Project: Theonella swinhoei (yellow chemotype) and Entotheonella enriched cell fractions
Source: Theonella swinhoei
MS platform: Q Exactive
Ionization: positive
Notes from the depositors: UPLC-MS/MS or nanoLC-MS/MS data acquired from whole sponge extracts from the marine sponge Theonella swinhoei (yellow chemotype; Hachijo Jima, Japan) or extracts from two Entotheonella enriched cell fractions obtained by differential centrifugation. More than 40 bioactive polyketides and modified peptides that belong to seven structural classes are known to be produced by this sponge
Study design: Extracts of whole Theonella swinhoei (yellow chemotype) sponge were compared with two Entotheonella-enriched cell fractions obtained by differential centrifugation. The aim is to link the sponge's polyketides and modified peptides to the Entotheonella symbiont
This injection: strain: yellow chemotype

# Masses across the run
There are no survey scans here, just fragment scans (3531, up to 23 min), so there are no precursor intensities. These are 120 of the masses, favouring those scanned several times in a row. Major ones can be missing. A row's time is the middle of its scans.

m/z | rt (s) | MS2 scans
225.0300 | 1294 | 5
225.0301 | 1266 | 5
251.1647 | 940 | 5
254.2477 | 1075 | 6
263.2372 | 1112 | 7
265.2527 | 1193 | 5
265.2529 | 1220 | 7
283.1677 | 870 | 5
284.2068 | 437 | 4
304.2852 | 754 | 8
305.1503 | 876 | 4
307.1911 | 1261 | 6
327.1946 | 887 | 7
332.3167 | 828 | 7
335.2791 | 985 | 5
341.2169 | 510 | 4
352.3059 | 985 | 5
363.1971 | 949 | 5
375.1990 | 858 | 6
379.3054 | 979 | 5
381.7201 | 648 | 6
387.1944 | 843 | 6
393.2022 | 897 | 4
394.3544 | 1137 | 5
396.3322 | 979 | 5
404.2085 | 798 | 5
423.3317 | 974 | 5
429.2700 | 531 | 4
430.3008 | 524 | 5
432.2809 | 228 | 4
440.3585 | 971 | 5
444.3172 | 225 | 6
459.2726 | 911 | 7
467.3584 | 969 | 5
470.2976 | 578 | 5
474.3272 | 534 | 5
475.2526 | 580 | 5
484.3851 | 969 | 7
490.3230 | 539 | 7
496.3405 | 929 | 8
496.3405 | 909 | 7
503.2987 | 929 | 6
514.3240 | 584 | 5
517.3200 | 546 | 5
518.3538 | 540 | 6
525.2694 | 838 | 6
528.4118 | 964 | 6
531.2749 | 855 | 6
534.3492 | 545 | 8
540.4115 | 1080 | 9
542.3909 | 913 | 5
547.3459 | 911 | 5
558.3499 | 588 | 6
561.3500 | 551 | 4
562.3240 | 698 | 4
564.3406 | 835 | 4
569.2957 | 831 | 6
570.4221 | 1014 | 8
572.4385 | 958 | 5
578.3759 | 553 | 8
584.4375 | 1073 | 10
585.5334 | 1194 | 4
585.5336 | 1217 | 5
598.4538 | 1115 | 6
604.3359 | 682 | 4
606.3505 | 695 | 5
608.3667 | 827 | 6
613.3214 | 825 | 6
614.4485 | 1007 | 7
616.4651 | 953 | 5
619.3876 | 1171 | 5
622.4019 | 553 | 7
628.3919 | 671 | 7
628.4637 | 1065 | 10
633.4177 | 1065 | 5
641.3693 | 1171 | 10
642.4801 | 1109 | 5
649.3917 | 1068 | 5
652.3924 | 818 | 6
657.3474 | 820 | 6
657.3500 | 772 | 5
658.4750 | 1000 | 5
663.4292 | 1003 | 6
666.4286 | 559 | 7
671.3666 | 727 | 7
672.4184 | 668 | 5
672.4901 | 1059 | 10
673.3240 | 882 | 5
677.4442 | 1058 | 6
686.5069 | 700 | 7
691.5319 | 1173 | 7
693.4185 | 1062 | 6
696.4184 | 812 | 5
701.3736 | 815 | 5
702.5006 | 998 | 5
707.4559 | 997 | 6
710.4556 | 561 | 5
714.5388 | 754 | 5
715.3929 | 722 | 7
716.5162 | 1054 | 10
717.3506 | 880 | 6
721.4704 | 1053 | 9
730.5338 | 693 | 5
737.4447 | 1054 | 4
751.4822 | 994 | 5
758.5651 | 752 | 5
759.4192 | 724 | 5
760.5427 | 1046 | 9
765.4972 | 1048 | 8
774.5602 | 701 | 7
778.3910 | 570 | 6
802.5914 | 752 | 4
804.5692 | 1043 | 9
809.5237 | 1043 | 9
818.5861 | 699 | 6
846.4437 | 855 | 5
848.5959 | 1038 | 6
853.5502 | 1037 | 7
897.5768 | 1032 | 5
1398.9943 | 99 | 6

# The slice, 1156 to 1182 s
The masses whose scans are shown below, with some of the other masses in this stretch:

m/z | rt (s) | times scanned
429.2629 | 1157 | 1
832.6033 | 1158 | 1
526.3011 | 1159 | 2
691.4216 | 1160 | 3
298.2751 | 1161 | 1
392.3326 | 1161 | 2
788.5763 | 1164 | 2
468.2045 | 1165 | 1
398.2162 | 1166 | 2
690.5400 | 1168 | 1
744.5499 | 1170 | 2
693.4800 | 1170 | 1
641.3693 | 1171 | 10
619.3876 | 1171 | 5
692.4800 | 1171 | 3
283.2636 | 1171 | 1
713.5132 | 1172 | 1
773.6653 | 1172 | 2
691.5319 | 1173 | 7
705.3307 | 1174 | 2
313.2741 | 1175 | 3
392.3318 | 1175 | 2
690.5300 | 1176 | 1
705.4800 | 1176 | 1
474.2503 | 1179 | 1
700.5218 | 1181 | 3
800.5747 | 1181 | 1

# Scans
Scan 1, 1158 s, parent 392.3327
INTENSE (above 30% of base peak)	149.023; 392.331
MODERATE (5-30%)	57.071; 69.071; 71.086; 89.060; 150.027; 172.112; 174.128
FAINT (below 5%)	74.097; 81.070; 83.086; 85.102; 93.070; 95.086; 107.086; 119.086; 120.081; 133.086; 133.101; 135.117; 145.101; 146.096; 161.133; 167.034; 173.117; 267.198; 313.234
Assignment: Fragments with one fitting formula: 174.128 C12H16N+, 172.112 C12H14N+, 161.133 C12H17+, 120.081 C8H10N+, 89.060 C4H9O2+, 83.086 C6H11+, 74.097 C4H12N+, 71.086 C5H11+, 69.071 C5H9+, 57.071 C4H9+. Often a marker: 89.060 (polyethylene glycol unit); isomers are possible. No confident formula. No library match.

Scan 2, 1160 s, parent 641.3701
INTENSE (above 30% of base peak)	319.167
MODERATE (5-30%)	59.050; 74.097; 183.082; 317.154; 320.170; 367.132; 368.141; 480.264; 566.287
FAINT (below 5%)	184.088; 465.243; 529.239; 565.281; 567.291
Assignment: Fragments with one fitting formula: 74.097 C4H12N+, 59.050 C3H7O+. No confident formula. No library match.

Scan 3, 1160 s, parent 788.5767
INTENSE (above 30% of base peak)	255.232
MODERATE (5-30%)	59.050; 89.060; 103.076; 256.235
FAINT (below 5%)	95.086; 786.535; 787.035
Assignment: C39H82NO14+; most likely C39H78O14 as [M+NH4]+. No structure assigned.
Chance of each structure for C39H78O14 [M+NH4]+:
CCCCCCCCCCCCCC(=O)OCCOCCOCCOCCOCCOCCOCCOCCOCCOCCOCCOCCOC (in silico) (19%)
something else (81%)
Fragment ions:
59.050: C3H7O+
89.060: C4H9O2+
103.076: C5H11O2+
255.232: C16H31O2+

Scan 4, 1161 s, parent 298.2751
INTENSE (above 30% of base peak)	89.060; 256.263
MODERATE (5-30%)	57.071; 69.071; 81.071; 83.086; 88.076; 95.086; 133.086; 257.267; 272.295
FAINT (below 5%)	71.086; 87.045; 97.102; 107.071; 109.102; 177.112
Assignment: Ion formula C18H36NO2+; adduct and structure open.
Fragment ions:
57.071: C4H9+
69.071: C5H9+
81.071: C6H9+
83.086: C6H11+
87.045: C4H7O2+
88.076: C4H10NO+
95.086: C7H11+
109.102: C8H13+ (C10H23NO2 lost)
256.263: C16H34NO+ (C2H2O lost)

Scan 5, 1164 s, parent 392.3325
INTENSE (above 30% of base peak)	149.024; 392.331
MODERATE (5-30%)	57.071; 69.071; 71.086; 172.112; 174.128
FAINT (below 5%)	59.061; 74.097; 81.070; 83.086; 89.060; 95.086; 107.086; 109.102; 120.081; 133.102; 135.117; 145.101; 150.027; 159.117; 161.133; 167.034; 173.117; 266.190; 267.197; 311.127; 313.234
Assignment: Fragments with one fitting formula: 174.128 C12H16N+, 172.112 C12H14N+, 161.133 C12H17+, 120.081 C8H10N+, 89.060 C4H9O2+, 83.086 C6H11+, 81.070 C6H9+, 74.097 C4H12N+, 71.086 C5H11+, 69.071 C5H9+, 59.061 C2H7N2+, 57.071 C4H9+. No confident formula. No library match.

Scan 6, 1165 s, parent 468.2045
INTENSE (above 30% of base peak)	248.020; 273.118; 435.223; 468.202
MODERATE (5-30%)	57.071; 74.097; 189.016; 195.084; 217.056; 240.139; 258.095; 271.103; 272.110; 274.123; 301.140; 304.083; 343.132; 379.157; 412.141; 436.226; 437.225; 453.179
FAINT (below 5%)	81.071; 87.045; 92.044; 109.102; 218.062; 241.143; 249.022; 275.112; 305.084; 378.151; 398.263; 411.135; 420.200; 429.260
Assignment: Fragments with one fitting formula: 74.097 C4H12N+, 57.071 C4H9+. No confident formula. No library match.

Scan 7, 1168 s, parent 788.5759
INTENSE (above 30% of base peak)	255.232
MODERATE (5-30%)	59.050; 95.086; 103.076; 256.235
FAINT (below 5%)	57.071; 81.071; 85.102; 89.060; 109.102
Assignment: C39H82NO14+; most likely C39H78O14 as [M+NH4]+. No structure assigned.
Chance of each structure for C39H78O14 [M+NH4]+:
CCCCCCCCCCCCCC(=O)OCCOCCOCCOCCOCCOCCOCCOCCOCCOCCOCCOCCOC (in silico) (19%)
something else (81%)
Fragment ions:
57.071: C4H9+
59.050: C3H7O+
81.071: C6H9+
89.060: C4H9O2+
95.086: C7H11+
103.076: C5H11O2+
109.102: C8H13+
255.232: C16H31O2+

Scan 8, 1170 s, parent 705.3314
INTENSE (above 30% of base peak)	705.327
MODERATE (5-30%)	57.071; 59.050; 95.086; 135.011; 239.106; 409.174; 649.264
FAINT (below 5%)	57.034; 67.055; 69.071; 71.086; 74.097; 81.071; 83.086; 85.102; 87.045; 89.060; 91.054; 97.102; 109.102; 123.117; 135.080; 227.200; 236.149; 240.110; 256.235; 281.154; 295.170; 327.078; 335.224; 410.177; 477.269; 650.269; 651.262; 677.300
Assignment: Fragments with one fitting formula: 109.102 C8H13+, 97.102 C7H13+, 95.086 C7H11+, 91.054 C7H7+, 89.060 C4H9O2+, 87.045 C4H7O2+, 85.102 C6H13+, 83.086 C6H11+, 81.071 C6H9+, 74.097 C4H12N+, 71.086 C5H11+, 69.071 C5H9+, 67.055 C5H7+, 59.050 C3H7O+, 57.071 C4H9+, 57.034 C3H5O+. No confident formula. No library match.

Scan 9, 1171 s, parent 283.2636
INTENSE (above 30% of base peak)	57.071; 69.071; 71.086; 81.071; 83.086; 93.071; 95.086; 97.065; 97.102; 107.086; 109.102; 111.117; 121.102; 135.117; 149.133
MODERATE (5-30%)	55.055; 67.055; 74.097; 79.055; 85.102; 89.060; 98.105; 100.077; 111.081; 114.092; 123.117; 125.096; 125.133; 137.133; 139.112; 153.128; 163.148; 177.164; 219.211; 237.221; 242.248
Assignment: Ion formula C18H35O2+; adduct and structure open. Class: Fatty Acyls.
Fragment ions:
55.055: C4H7+
57.071: C4H9+
67.055: C5H7+
69.071: C5H9+
71.086: C5H11+
79.055: C6H7+
81.071: C6H9+
83.086: C6H11+
85.102: C6H13+ (C12H22O2 lost)
93.071: C7H9+
95.086: C7H11+ (C11H24O2 lost)
97.065: C6H9O+ (C12H26O lost)
97.102: C7H13+ (C11H22O2 lost)
107.086: C8H11+
109.102: C8H13+ (C10H22O2 lost)
111.081: C7H11O+ (C11H24O lost)
111.117: C8H15+ (C10H20O2 lost)
121.102: C9H13+
123.117: C9H15+ (C9H20O2 lost)
125.096: C8H13O+ (C10H22O lost)
125.133: C9H17+ (C9H18O2 lost)
135.117: C10H15+
137.133: C10H17+ (C8H18O2 lost)
139.112: C9H15O+ (C9H20O lost)
149.133: C11H17+
153.128: C10H17O+ (C8H18O lost)
219.211: C16H27+
237.221: C16H29O+ (C2H6O lost)

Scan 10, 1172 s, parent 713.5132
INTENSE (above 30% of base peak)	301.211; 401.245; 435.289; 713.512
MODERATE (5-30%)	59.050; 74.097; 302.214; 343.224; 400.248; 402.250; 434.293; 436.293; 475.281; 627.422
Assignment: Fragments with one fitting formula: 74.097 C4H12N+, 59.050 C3H7O+. No confident formula. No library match.

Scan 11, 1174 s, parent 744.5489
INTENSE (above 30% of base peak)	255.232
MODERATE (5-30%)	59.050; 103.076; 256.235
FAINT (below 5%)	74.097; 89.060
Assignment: C37H78NO13+; most likely C37H74O13 as [M+NH4]+. No structure assigned.
Chance of each structure for C37H74O13 [M+NH4]+:
CCCCCCCCCCCCCC(=O)OCCOCCOCCOCCOCCOCCOCCOCCOCCOCCOCCOC (in silico) (20%)
something else (80%)
Fragment ions:
59.050: C3H7O+
103.076: C5H11O2+
255.232: C16H31O2+

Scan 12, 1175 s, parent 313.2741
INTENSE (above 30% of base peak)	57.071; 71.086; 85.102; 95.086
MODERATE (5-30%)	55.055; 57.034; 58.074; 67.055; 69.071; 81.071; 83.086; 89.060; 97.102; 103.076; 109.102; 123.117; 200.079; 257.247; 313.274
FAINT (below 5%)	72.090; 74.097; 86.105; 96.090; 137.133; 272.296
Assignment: Ion formula C19H37O3+; adduct and structure open. Class: Glycerolipids.
Fragment ions:
55.055: C4H7+
57.034: C3H5O+
57.071: C4H9+
67.055: C5H7+
69.071: C5H9+
71.086: C5H11+
81.071: C6H9+
83.086: C6H11+
85.102: C6H13+
95.086: C7H11+
97.102: C7H13+
103.076: C5H11O2+
109.102: C8H13+
123.117: C9H15+ (C10H22O3 lost)
313.274: precursor

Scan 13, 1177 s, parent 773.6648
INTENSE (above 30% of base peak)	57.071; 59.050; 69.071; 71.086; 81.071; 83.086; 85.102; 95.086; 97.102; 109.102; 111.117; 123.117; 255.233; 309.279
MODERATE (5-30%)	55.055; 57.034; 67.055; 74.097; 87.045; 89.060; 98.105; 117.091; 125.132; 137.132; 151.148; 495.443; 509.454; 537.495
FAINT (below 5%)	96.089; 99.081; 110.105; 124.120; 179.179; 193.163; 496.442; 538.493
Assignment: Fragments with one fitting formula: 125.132 C9H17+, 123.117 C9H15+, 111.117 C8H15+, 109.102 C8H13+, 97.102 C7H13+, 95.086 C7H11+, 89.060 C4H9O2+, 87.045 C4H7O2+, 85.102 C6H13+, 83.086 C6H11+, 81.071 C6H9+, 74.097 C4H12N+, 71.086 C5H11+, 69.071 C5H9+, 67.055 C5H7+, 59.050 C3H7O+, 57.071 C4H9+, 57.034 C3H5O+, 55.055 C4H7+. No confident formula. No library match.

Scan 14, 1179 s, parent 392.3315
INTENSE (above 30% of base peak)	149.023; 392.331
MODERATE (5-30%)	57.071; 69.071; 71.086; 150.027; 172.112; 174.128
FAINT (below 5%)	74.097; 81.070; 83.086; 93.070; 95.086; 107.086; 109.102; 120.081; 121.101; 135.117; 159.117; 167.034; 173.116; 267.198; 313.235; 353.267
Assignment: Fragments with one fitting formula: 174.128 C12H16N+, 172.112 C12H14N+, 120.081 C8H10N+, 83.086 C6H11+, 71.086 C5H11+, 69.071 C5H9+, 57.071 C4H9+. No confident formula. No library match.

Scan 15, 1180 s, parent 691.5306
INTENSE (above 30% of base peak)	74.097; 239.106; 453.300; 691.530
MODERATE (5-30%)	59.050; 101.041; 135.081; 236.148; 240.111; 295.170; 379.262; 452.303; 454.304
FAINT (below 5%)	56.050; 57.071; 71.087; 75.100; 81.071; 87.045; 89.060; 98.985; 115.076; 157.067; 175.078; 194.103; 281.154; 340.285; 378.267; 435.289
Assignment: Fragments with one fitting formula: 74.097 C4H12N+, 59.050 C3H7O+. No confident formula. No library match.

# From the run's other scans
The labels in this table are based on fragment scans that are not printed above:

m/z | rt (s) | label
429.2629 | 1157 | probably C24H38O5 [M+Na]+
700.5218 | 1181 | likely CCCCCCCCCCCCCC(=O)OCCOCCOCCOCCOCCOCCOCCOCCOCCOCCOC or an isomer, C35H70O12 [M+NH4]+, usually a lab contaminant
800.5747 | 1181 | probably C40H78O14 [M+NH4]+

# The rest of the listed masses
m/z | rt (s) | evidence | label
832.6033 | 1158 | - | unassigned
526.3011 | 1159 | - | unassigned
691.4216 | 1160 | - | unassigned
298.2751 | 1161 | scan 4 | C18H36NO2+
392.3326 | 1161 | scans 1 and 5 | unassigned
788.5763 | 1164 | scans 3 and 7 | probably C39H78O14 [M+NH4]+
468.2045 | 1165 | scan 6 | unassigned
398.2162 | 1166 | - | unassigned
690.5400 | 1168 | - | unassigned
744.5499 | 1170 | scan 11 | probably C37H74O13 [M+NH4]+
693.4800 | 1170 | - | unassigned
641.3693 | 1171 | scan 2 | unassigned
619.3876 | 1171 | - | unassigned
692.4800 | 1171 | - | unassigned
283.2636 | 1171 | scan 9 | C18H35O2+
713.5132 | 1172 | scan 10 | unassigned
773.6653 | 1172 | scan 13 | unassigned
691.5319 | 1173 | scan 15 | unassigned
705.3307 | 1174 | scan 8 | unassigned
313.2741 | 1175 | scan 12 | C19H37O3+
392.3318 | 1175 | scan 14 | unassigned
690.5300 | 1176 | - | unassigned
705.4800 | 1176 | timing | probably [M+Na]+ of the molecule that gives 700.5218 (C35H70O12), usually a lab contaminant
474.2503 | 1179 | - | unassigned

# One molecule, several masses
- At 1181 s, 2 masses probably come from one molecule, likely CCCCCCCCCCCCCC(=O)OCCOCCOCCOCCOCCOCCOCCOCCOCCOCCOC or an isomer (C35H70O12), usually a lab contaminant: 700.5218 [M+NH4]+ and 705.4800 [M+Na]+.